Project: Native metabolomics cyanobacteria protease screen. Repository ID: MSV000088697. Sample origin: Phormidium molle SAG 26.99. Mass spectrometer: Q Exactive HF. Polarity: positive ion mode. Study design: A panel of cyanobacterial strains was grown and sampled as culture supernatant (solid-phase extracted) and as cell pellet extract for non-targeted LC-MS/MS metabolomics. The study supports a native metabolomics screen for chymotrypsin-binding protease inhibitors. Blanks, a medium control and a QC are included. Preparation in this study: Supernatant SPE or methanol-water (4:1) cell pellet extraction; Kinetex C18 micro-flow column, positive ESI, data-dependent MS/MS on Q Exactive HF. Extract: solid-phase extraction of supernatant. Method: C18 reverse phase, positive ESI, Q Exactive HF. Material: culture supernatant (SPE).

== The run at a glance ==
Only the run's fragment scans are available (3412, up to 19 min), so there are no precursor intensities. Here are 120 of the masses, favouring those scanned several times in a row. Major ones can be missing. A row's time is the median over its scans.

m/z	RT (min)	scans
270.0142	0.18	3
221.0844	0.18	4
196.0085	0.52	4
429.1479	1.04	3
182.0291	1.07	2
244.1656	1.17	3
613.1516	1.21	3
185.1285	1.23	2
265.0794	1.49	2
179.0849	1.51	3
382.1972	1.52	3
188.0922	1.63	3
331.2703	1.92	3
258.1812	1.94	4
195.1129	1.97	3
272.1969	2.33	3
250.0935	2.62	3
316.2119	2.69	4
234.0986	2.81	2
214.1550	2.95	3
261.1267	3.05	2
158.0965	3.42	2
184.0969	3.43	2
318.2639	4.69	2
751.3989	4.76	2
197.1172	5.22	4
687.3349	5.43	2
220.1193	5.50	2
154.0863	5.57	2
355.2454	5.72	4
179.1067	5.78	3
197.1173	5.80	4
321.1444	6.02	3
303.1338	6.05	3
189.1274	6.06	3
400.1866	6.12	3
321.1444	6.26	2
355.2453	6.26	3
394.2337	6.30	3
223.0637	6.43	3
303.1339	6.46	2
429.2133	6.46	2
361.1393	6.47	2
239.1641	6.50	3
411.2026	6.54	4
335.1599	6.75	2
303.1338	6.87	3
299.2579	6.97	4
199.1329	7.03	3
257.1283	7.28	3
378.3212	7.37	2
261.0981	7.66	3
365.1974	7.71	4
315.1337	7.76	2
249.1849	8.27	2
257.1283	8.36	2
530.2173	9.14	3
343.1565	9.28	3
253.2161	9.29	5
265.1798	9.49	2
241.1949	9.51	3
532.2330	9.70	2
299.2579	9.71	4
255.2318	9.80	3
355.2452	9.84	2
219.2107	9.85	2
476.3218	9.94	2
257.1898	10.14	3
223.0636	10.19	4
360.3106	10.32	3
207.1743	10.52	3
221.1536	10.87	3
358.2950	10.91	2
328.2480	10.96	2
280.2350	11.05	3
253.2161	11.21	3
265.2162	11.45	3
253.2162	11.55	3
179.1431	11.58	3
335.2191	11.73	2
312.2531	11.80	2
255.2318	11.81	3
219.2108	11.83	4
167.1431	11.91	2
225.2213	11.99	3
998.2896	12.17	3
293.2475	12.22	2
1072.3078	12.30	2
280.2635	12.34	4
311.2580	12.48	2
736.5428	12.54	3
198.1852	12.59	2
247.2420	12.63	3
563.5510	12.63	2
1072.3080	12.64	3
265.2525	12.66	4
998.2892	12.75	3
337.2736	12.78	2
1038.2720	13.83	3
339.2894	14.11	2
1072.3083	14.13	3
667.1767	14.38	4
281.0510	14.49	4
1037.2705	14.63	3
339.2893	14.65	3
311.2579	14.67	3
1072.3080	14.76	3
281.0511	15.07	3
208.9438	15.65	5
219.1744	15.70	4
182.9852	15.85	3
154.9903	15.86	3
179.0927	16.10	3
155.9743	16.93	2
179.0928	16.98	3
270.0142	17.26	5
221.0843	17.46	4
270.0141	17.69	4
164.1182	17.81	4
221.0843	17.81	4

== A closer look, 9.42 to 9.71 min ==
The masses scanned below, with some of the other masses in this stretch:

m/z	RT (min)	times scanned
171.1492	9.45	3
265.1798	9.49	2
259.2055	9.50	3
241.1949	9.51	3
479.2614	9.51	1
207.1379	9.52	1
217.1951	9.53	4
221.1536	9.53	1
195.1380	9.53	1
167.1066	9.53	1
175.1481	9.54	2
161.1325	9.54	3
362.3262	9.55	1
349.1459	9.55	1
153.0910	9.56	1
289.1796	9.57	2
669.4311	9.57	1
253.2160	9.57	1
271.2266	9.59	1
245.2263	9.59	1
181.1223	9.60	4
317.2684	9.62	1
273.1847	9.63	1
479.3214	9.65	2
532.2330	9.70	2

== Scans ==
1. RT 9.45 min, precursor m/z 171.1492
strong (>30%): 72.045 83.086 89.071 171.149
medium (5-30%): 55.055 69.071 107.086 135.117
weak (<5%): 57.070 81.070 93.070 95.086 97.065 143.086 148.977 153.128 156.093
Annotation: [M+H]+ of C9H18N2O; a weak lead is 3-Cyclohexyl-1,1-dimethylurea, CN(C)C(=O)NC1CCCCC1 or something close to it. (p = 0.56).
Possible structures for C9H18N2O [M+H]+ (probability): 3-Cyclohexyl-1,1-dimethylurea, CN(C)C(=O)NC1CCCCC1: 0.30; other: 0.70
Assigned peaks: 55.055 C4H7+; 69.071 C5H9+; 72.045 C3H6NO+ loss of C6H13N; 83.086 C6H11+ loss of C3H8N2O; 89.071 C3H9N2O+ loss of C6H10; 97.065 C6H9O+ loss of C3H10N2; 107.086 C8H11+; 171.149 C9H19N2O+ (precursor)

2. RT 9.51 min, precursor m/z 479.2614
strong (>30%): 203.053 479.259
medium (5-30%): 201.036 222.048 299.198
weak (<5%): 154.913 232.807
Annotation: C24H40NaO8+; most likely C24H40O8 as [M+Na]+. No structure assigned. (p = 0.98).
Assigned peaks: 201.036 C6H10NaO6+; 203.053 C6H12NaO6+; 299.198 C18H28NaO2+; 479.259 C24H40NaO8+ (precursor)

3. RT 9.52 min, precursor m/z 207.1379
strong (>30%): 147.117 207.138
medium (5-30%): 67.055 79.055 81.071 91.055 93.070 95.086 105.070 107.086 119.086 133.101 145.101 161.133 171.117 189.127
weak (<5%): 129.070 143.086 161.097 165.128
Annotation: The ion is C13H19O2+. (p = 1.00).
Assigned peaks: 67.055 C5H7+; 79.055 C6H7+; 81.071 C6H9+; 91.055 C7H7+; 93.070 C7H9+; 95.086 C7H11+; 105.070 C8H9+; 107.086 C8H11+; 119.086 C9H11+ loss of C4H8O2; 133.101 C10H13+ loss of C3H6O2; 145.101 C11H13+ loss of C2H6O2; 147.117 C11H15+ loss of C2H4O2; 161.133 C12H17+ loss of CH2O2; 171.117 C13H15+ loss of 2 H2O; 189.127 C13H17O+ loss of H2O; 207.138 C13H19O2+ (precursor)

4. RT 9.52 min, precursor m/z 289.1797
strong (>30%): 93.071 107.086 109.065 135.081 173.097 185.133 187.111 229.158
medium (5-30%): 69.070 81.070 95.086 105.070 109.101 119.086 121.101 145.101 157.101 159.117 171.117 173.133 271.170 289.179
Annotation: The ion is C18H25O3+. (p = 1.00).
Assigned peaks: 69.070 C5H9+; 81.070 C6H9+; 93.071 C7H9+; 95.086 C7H11+; 105.070 C8H9+; 107.086 C8H11+; 109.065 C7H9O+; 109.101 C8H13+; 119.086 C9H11+; 121.101 C9H13+; 135.081 C9H11O+; 145.101 C11H13+; 159.117 C12H15+; 171.117 C13H15+; 173.097 C12H13O+; 173.133 C13H17+; 185.133 C14H17+; 187.111 C13H15O+; 229.158 C16H21O+ loss of C2H4O2; 271.170 C18H23O2+ loss of H2O; 289.179 C18H25O3+ (precursor)

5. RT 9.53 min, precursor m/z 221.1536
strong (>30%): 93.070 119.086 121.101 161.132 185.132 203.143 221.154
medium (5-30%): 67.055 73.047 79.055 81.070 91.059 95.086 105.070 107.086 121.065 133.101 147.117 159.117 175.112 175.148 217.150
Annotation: The ion is C14H21O2+. (p = 1.00).
Assigned peaks: 67.055 C5H7+; 79.055 C6H7+; 81.070 C6H9+; 93.070 C7H9+; 95.086 C7H11+; 105.070 C8H9+; 107.086 C8H11+; 119.086 C9H11+; 121.065 C8H9O+; 121.101 C9H13+; 133.101 C10H13+ loss of C4H8O2; 147.117 C11H15+ loss of C3H6O2; 159.117 C12H15+ loss of C2H6O2; 161.132 C12H17+ loss of C2H4O2; 175.112 C12H15O+ loss of C2H6O; 175.148 C13H19+ loss of CH2O2; 185.132 C14H17+ loss of 2 H2O; 203.143 C14H19O+ loss of H2O; 221.154 C14H21O2+ (precursor)

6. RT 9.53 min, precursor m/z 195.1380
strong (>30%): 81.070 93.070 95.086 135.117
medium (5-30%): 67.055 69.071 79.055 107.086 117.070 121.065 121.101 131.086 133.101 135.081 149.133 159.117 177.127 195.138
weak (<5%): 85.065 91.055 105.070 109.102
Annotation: The ion is C12H19O2+. (p = 1.00).
Assigned peaks: 67.055 C5H7+; 69.071 C5H9+; 79.055 C6H7+; 81.070 C6H9+; 91.055 C7H7+; 93.070 C7H9+; 95.086 C7H11+; 107.086 C8H11+ loss of C4H8O2; 117.070 C9H9+; 121.065 C8H9O+ loss of C4H10O; 121.101 C9H13+ loss of C3H6O2; 131.086 C10H11+; 133.101 C10H13+ loss of C2H6O2; 135.081 C9H11O+ loss of C3H8O; 135.117 C10H15+ loss of C2H4O2; 149.133 C11H17+ loss of CH2O2; 159.117 C12H15+ loss of 2 H2O; 177.127 C12H17O+ loss of H2O; 195.138 C12H19O2+ (precursor)

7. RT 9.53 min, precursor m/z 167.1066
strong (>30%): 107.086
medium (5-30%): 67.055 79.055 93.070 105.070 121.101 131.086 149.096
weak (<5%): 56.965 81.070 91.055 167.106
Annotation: The ion is C10H15O2+. (p = 1.00).
Assigned peaks: 67.055 C5H7+; 79.055 C6H7+ loss of C4H8O2; 93.070 C7H9+ loss of C3H6O2; 105.070 C8H9+ loss of C2H6O2; 107.086 C8H11+ loss of C2H4O2; 121.101 C9H13+ loss of CH2O2; 131.086 C10H11+ loss of 2 H2O; 149.096 C10H13O+ loss of H2O; 167.106 C10H15O2+ (precursor)

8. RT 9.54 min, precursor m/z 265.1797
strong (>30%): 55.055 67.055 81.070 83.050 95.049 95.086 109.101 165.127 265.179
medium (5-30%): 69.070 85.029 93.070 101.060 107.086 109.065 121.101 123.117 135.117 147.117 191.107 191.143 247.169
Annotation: The ion is C16H25O3+. (p = 0.99).
Assigned peaks: 55.055 C4H7+; 67.055 C5H7+; 69.070 C5H9+; 81.070 C6H9+; 83.050 C5H7O+; 85.029 C4H5O2+; 93.070 C7H9+; 95.049 C6H7O+; 95.086 C7H11+; 101.060 C5H9O2+; 107.086 C8H11+; 109.065 C7H9O+; 109.101 C8H13+; 121.101 C9H13+; 123.117 C9H15+; 135.117 C10H15+; 147.117 C11H15+; 165.127 C11H17O+; 191.107 C12H15O2+ loss of C4H10O; 191.143 C13H19O+ loss of C3H6O2; 265.179 C16H25O3+ (precursor)

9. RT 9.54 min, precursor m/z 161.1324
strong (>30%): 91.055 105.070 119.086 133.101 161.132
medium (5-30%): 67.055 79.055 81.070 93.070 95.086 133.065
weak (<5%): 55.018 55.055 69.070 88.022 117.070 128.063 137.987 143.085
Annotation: The ion is C12H17+. (p = 0.99).
Assigned peaks: 55.055 C4H7+; 67.055 C5H7+ loss of C7H10; 69.070 C5H9+ loss of C7H8; 79.055 C6H7+ loss of C6H10; 81.070 C6H9+ loss of C6H8; 91.055 C7H7+ loss of C5H10; 93.070 C7H9+ loss of C5H8; 95.086 C7H11+ loss of C5H6; 105.070 C8H9+ loss of C4H8; 117.070 C9H9+ loss of C3H8; 119.086 C9H11+ loss of C3H6; 133.101 C10H13+ loss of C2H4; 161.132 C12H17+ (precursor)

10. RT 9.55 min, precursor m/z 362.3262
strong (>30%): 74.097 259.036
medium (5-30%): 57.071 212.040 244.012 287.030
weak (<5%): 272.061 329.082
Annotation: Best ion formula, uncertain: C20H44NO4+. (p = 0.73).
Assigned peaks: 57.071 C4H9+; 74.097 C4H12N+

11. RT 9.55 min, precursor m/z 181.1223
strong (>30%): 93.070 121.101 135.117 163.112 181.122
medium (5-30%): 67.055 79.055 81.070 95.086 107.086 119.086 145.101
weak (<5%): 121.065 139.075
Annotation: C11H17O2+; most likely C11H16O2 as [M+H]+. No structure assigned. (p = 0.88).
Assigned peaks: 67.055 C5H7+; 79.055 C6H7+; 81.070 C6H9+; 93.070 C7H9+ loss of C4H8O2; 95.086 C7H11+ loss of C4H6O2; 107.086 C8H11+ loss of C3H6O2; 119.086 C9H11+ loss of C2H6O2; 121.101 C9H13+ loss of C2H4O2; 135.117 C10H15+ loss of CH2O2; 145.101 C11H13+ loss of 2 H2O; 163.112 C11H15O+ loss of H2O; 181.122 C11H17O2+ (precursor)

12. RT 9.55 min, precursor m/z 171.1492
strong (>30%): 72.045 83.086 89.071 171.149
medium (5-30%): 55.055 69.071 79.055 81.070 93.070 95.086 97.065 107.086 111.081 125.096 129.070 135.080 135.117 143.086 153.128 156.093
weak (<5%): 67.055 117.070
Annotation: Tentatively 3-Cyclohexyl-1,1-dimethylurea, CN(C)C(=O)NC1CCCCC1 (C9H18N2O, [M+H]+). This scan alone may not settle the call. (p = 0.58).
Possible structures for C9H18N2O [M+H]+ (probability): 3-Cyclohexyl-1,1-dimethylurea, CN(C)C(=O)NC1CCCCC1: 0.58; other: 0.42
Assigned peaks: 55.055 C4H7+; 67.055 C5H7+; 69.071 C5H9+; 72.045 C3H6NO+ loss of C6H13N; 79.055 C6H7+; 81.070 C6H9+ loss of C3H10N2O; 83.086 C6H11+ loss of C3H8N2O; 89.071 C3H9N2O+ loss of C6H10; 93.070 C7H9+; 95.086 C7H11+ loss of C2H8N2O; 97.065 C6H9O+ loss of C3H10N2; 107.086 C8H11+; 111.081 C7H11O+ loss of C2H8N2; 125.096 C8H13O+ loss of CH6N2; 171.149 C9H19N2O+ (precursor)

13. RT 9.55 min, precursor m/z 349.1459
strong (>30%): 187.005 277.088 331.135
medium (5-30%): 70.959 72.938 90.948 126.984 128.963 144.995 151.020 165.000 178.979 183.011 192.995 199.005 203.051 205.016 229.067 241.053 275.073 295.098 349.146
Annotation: No confident formula. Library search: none.

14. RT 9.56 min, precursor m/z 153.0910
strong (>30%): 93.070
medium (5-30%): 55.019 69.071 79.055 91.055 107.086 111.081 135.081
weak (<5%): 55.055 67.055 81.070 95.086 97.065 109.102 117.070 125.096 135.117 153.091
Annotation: The ion is C9H13O2+. (p = 1.00).
Assigned peaks: 55.019 C3H3O+ loss of C6H10O; 69.071 C5H9+ loss of C4H4O2; 79.055 C6H7+ loss of C3H6O2; 81.070 C6H9+ loss of C3H4O2; 91.055 C7H7+ loss of C2H6O2; 93.070 C7H9+ loss of C2H4O2; 97.065 C6H9O+ loss of C3H4O; 107.086 C8H11+ loss of CH2O2; 111.081 C7H11O+ loss of C2H2O; 125.096 C8H13O+ loss of CO; 135.081 C9H11O+ loss of H2O; 153.091 C9H13O2+ (precursor)

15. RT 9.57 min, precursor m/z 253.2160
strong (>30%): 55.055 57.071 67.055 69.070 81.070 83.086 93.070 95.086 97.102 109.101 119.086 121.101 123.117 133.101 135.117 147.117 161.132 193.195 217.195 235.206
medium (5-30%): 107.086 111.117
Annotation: The ion is C16H29O2+. (p = 1.00). Class: Fatty Acyls.
Assigned peaks: 55.055 C4H7+; 57.071 C4H9+; 67.055 C5H7+; 69.070 C5H9+; 81.070 C6H9+; 83.086 C6H11+; 93.070 C7H9+; 95.086 C7H11+; 97.102 C7H13+; 107.086 C8H11+; 109.101 C8H13+; 111.117 C8H15+; 119.086 C9H11+; 121.101 C9H13+; 123.117 C9H15+; 133.101 C10H13+; 135.117 C10H15+; 193.195 C14H25+ loss of C2H4O2; 217.195 C16H25+ loss of 2 H2O; 235.206 C16H27O+ loss of H2O

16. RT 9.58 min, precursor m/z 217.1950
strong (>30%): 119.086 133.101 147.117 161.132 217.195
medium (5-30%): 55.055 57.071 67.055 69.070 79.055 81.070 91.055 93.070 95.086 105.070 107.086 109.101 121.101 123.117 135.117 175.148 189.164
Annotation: The ion is C16H25+. (p = 1.00).
Assigned peaks: 55.055 C4H7+; 57.071 C4H9+; 67.055 C5H7+; 69.070 C5H9+; 79.055 C6H7+; 81.070 C6H9+; 91.055 C7H7+; 93.070 C7H9+; 95.086 C7H11+; 105.070 C8H9+; 107.086 C8H11+; 109.101 C8H13+; 119.086 C9H11+ loss of C7H14; 121.101 C9H13+ loss of C7H12; 123.117 C9H15+ loss of C7H10; 133.101 C10H13+ loss of C6H12; 135.117 C10H15+ loss of C6H10; 147.117 C11H15+ loss of C5H10; 161.132 C12H17+ loss of C4H8; 175.148 C13H19+ loss of C3H6; 189.164 C14H21+ loss of C2H4; 217.195 C16H25+ (precursor)

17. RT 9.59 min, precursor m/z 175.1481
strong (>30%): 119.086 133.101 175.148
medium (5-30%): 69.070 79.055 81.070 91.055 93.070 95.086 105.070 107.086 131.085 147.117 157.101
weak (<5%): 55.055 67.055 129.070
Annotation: The ion is C13H19+. (p = 1.00).
Assigned peaks: 67.055 C5H7+; 69.070 C5H9+; 79.055 C6H7+ loss of C7H12; 81.070 C6H9+ loss of C7H10; 91.055 C7H7+ loss of C6H12; 93.070 C7H9+ loss of C6H10; 95.086 C7H11+ loss of C6H8; 105.070 C8H9+ loss of C5H10; 107.086 C8H11+ loss of C5H8; 119.086 C9H11+ loss of C4H8; 131.085 C10H11+ loss of C3H8; 133.101 C10H13+ loss of C3H6; 147.117 C11H15+ loss of C2H4; 175.148 C13H19+ (precursor)

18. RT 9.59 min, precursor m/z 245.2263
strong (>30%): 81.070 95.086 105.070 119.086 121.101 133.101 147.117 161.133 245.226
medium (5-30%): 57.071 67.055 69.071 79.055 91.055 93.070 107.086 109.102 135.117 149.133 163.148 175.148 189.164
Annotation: The ion is C18H29+. (p = 1.00).
Assigned peaks: 57.071 C4H9+; 67.055 C5H7+; 69.071 C5H9+; 79.055 C6H7+; 81.070 C6H9+; 91.055 C7H7+; 93.070 C7H9+; 95.086 C7H11+; 105.070 C8H9+; 107.086 C8H11+; 109.102 C8H13+; 119.086 C9H11+; 121.101 C9H13+; 133.101 C10H13+; 135.117 C10H15+; 147.117 C11H15+ loss of C7H14; 149.133 C11H17+ loss of C7H12; 161.133 C12H17+ loss of C6H12; 163.148 C12H19+ loss of C6H10; 175.148 C13H19+ loss of C5H10; 189.164 C14H21+ loss of C4H8; 245.226 C18H29+ (precursor)

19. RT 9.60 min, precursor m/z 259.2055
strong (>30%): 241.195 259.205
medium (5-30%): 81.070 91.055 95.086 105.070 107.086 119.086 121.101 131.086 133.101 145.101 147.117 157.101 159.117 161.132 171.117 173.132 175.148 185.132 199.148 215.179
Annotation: The ion is C18H27O+. (p = 1.00).
Assigned peaks: 81.070 C6H9+; 91.055 C7H7+; 95.086 C7H11+; 105.070 C8H9+; 107.086 C8H11+; 119.086 C9H11+; 121.101 C9H13+; 131.086 C10H11+; 133.101 C10H13+; 145.101 C11H13+; 147.117 C11H15+; 157.101 C12H13+; 159.117 C12H15+; 161.132 C12H17+ loss of C6H10O; 171.117 C13H15+ loss of C5H12O; 173.132 C13H17+ loss of C5H10O; 175.148 C13H19+ loss of C5H8O; 185.132 C14H17+ loss of C4H10O; 199.148 C15H19+ loss of C3H8O; 215.179 C16H23+ loss of C2H4O; 241.195 C18H25+ loss of H2O; 259.205 C18H27O+ (precursor)

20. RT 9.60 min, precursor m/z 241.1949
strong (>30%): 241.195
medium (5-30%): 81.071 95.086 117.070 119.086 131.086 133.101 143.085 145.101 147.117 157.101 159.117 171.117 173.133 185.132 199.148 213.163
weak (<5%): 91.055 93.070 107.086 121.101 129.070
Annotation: The ion is C18H25+. (p = 0.99).
Assigned peaks: 81.071 C6H9+; 91.055 C7H7+; 93.070 C7H9+; 95.086 C7H11+; 107.086 C8H11+; 117.070 C9H9+; 119.086 C9H11+; 121.101 C9H13+; 129.070 C10H9+; 131.086 C10H11+; 133.101 C10H13+; 143.085 C11H11+ loss of C7H14; 145.101 C11H13+ loss of C7H12; 147.117 C11H15+ loss of C7H10; 157.101 C12H13+ loss of C6H12; 159.117 C12H15+ loss of C6H10; 171.117 C13H15+ loss of C5H10; 173.133 C13H17+ loss of C5H8; 185.132 C14H17+ loss of C4H8; 199.148 C15H19+ loss of C3H6; 241.195 C18H25+ (precursor)

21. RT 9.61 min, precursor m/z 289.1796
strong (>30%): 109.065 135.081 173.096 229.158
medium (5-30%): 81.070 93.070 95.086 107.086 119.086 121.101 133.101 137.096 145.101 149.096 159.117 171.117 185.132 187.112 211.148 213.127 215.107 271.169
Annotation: The ion is C18H25O3+. (p = 1.00).
Assigned peaks: 81.070 C6H9+; 93.070 C7H9+; 95.086 C7H11+; 107.086 C8H11+; 109.065 C7H9O+; 119.086 C9H11+; 121.101 C9H13+; 133.101 C10H13+; 135.081 C9H11O+; 137.096 C9H13O+; 145.101 C11H13+; 149.096 C10H13O+; 159.117 C12H15+; 171.117 C13H15+; 173.096 C12H13O+; 185.132 C14H17+; 187.112 C13H15O+; 211.148 C16H19+ loss of C2H6O3; 213.127 C15H17O+ loss of C3H8O2; 215.107 C14H15O2+ loss of C4H10O; 229.158 C16H21O+ loss of C2H4O2

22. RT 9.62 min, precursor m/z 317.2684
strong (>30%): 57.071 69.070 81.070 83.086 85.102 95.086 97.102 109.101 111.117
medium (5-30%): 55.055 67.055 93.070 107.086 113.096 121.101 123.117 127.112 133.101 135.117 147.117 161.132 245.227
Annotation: C18H37O4+; most likely C18H36O4 as [M+H]+. No structure assigned. (p = 0.94). Class: Fatty Acyls.
Assigned peaks: 55.055 C4H7+; 57.071 C4H9+; 67.055 C5H7+; 69.070 C5H9+; 81.070 C6H9+; 83.086 C6H11+; 85.102 C6H13+; 93.070 C7H9+; 95.086 C7H11+; 97.102 C7H13+; 107.086 C8H11+; 109.101 C8H13+; 111.117 C8H15+; 113.096 C7H13O+; 121.101 C9H13+; 123.117 C9H15+; 127.112 C8H15O+; 133.101 C10H13+; 135.117 C10H15+; 147.117 C11H15+; 161.132 C12H17+; 245.227 C18H29+

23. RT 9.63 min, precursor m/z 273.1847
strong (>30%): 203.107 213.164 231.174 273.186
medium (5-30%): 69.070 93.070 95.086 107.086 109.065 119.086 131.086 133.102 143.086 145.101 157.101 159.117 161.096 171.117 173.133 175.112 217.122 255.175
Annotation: The ion is C18H25O2+. (p = 1.00).
Assigned peaks: 69.070 C5H9+; 93.070 C7H9+; 95.086 C7H11+; 107.086 C8H11+; 109.065 C7H9O+; 119.086 C9H11+; 131.086 C10H11+; 133.102 C10H13+; 143.086 C11H11+; 145.101 C11H13+; 157.101 C12H13+; 159.117 C12H15+; 161.096 C11H13O+; 171.117 C13H15+; 173.133 C13H17+; 175.112 C12H15O+ loss of C6H10O; 203.107 C13H15O2+ loss of C5H10; 213.164 C16H21+ loss of C2H4O2; 217.122 C14H17O2+ loss of C4H8; 231.174 C16H23O+ loss of C2H2O; 255.175 C18H23O+ loss of H2O; 273.186 C18H25O2+ (precursor)

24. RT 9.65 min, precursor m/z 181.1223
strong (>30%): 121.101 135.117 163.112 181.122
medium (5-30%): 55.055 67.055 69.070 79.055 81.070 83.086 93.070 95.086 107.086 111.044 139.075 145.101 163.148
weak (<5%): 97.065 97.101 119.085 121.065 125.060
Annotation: Level 2: Dihydroactinidiolide | C11H16O2 | [M+H]+ | C1(=O)C=C2C(C)(C)CCCC2(C)O1. Belongs to Organoheterocyclic compounds / Benzofurans.
Assigned peaks: 55.055 C4H7+; 67.055 C5H7+; 69.070 C5H9+; 79.055 C6H7+; 81.070 C6H9+; 83.086 C6H11+ loss of C5H6O2; 93.070 C7H9+ loss of C4H8O2; 95.086 C7H11+ loss of C4H6O2; 97.065 C6H9O+ loss of C5H8O; 107.086 C8H11+ loss of C3H6O2; 111.044 C6H7O2+ loss of C5H10; 119.085 C9H11+ loss of C2H6O2; 121.065 C8H9O+ loss of C3H8O; 121.101 C9H13+ loss of C2H4O2; 125.060 C7H9O2+ loss of C4H8; 135.117 C10H15+ loss of CH2O2; 139.075 C8H11O2+ loss of C3H6; 145.101 C11H13+ loss of 2 H2O; 163.112 C11H15O+ loss of H2O; 181.122 C11H17O2+ (precursor)

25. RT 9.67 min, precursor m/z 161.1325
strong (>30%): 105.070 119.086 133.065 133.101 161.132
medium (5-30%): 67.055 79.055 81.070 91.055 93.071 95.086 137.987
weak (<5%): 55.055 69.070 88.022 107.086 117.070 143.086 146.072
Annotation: The ion is C12H17+. (p = 1.00).
Assigned peaks: 55.055 C4H7+; 67.055 C5H7+ loss of C7H10; 69.070 C5H9+ loss of C7H8; 79.055 C6H7+ loss of C6H10; 81.070 C6H9+ loss of C6H8; 91.055 C7H7+ loss of C5H10; 93.071 C7H9+ loss of C5H8; 95.086 C7H11+ loss of C5H6; 105.070 C8H9+ loss of C4H8; 107.086 C8H11+ loss of C4H6; 117.070 C9H9+ loss of C3H8; 119.086 C9H11+ loss of C3H6; 133.101 C10H13+ loss of C2H4; 161.132 C12H17+ (precursor)

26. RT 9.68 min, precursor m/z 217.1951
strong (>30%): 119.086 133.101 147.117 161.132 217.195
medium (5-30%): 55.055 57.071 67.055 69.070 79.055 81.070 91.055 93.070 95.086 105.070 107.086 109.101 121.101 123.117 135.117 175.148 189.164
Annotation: The ion is C16H25+. (p = 1.00).
Assigned peaks: 55.055 C4H7+; 57.071 C4H9+; 67.055 C5H7+; 69.070 C5H9+; 79.055 C6H7+; 81.070 C6H9+; 91.055 C7H7+; 93.070 C7H9+; 95.086 C7H11+; 105.070 C8H9+; 107.086 C8H11+; 109.101 C8H13+; 119.086 C9H11+ loss of C7H14; 121.101 C9H13+ loss of C7H12; 123.117 C9H15+ loss of C7H10; 133.101 C10H13+ loss of C6H12; 135.117 C10H15+ loss of C6H10; 147.117 C11H15+ loss of C5H10; 161.132 C12H17+ loss of C4H8; 175.148 C13H19+ loss of C3H6; 189.164 C14H21+ loss of C2H4; 217.195 C16H25+ (precursor)

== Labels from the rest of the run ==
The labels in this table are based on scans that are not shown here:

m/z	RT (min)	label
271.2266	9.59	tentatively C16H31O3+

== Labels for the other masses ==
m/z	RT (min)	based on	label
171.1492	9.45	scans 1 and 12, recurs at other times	tentatively 3-Cyclohexyl-1,1-dimethylurea or an isomer, C9H18N2O [M+H]+ (perhaps background, or a peak's tail)
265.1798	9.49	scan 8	C16H25O3+
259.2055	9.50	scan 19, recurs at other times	C18H27O+ (perhaps background, or a peak's tail)
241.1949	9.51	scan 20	C18H25+
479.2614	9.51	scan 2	probably C24H40O8 [M+Na]+
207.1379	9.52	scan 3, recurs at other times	C13H19O2+ (perhaps background, or a peak's tail)
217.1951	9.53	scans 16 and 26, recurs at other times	C16H25+ (perhaps background, or a peak's tail)
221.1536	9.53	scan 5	C14H21O2+
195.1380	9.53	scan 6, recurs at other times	C12H19O2+ (perhaps background, or a peak's tail)
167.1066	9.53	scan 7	C10H15O2+
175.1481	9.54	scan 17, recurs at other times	C13H19+ (perhaps background, or a peak's tail)
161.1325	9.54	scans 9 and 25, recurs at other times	C12H17+ (perhaps background, or a peak's tail)
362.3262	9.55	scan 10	tentatively C20H44NO4+
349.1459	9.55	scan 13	unlabelled
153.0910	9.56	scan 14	C9H13O2+
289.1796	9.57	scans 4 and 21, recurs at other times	C18H25O3+ (perhaps background, or a peak's tail)
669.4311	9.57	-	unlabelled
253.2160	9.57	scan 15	C16H29O2+
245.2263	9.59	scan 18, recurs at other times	C18H29+ (perhaps background, or a peak's tail)
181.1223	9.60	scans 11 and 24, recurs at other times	putatively Dihydroactinidiolide, C11H16O2 [M+H]+ (perhaps background, or a peak's tail)
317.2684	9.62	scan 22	probably C18H36O4 [M+H]+
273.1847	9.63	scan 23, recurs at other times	C18H25O2+ (perhaps background, or a peak's tail)
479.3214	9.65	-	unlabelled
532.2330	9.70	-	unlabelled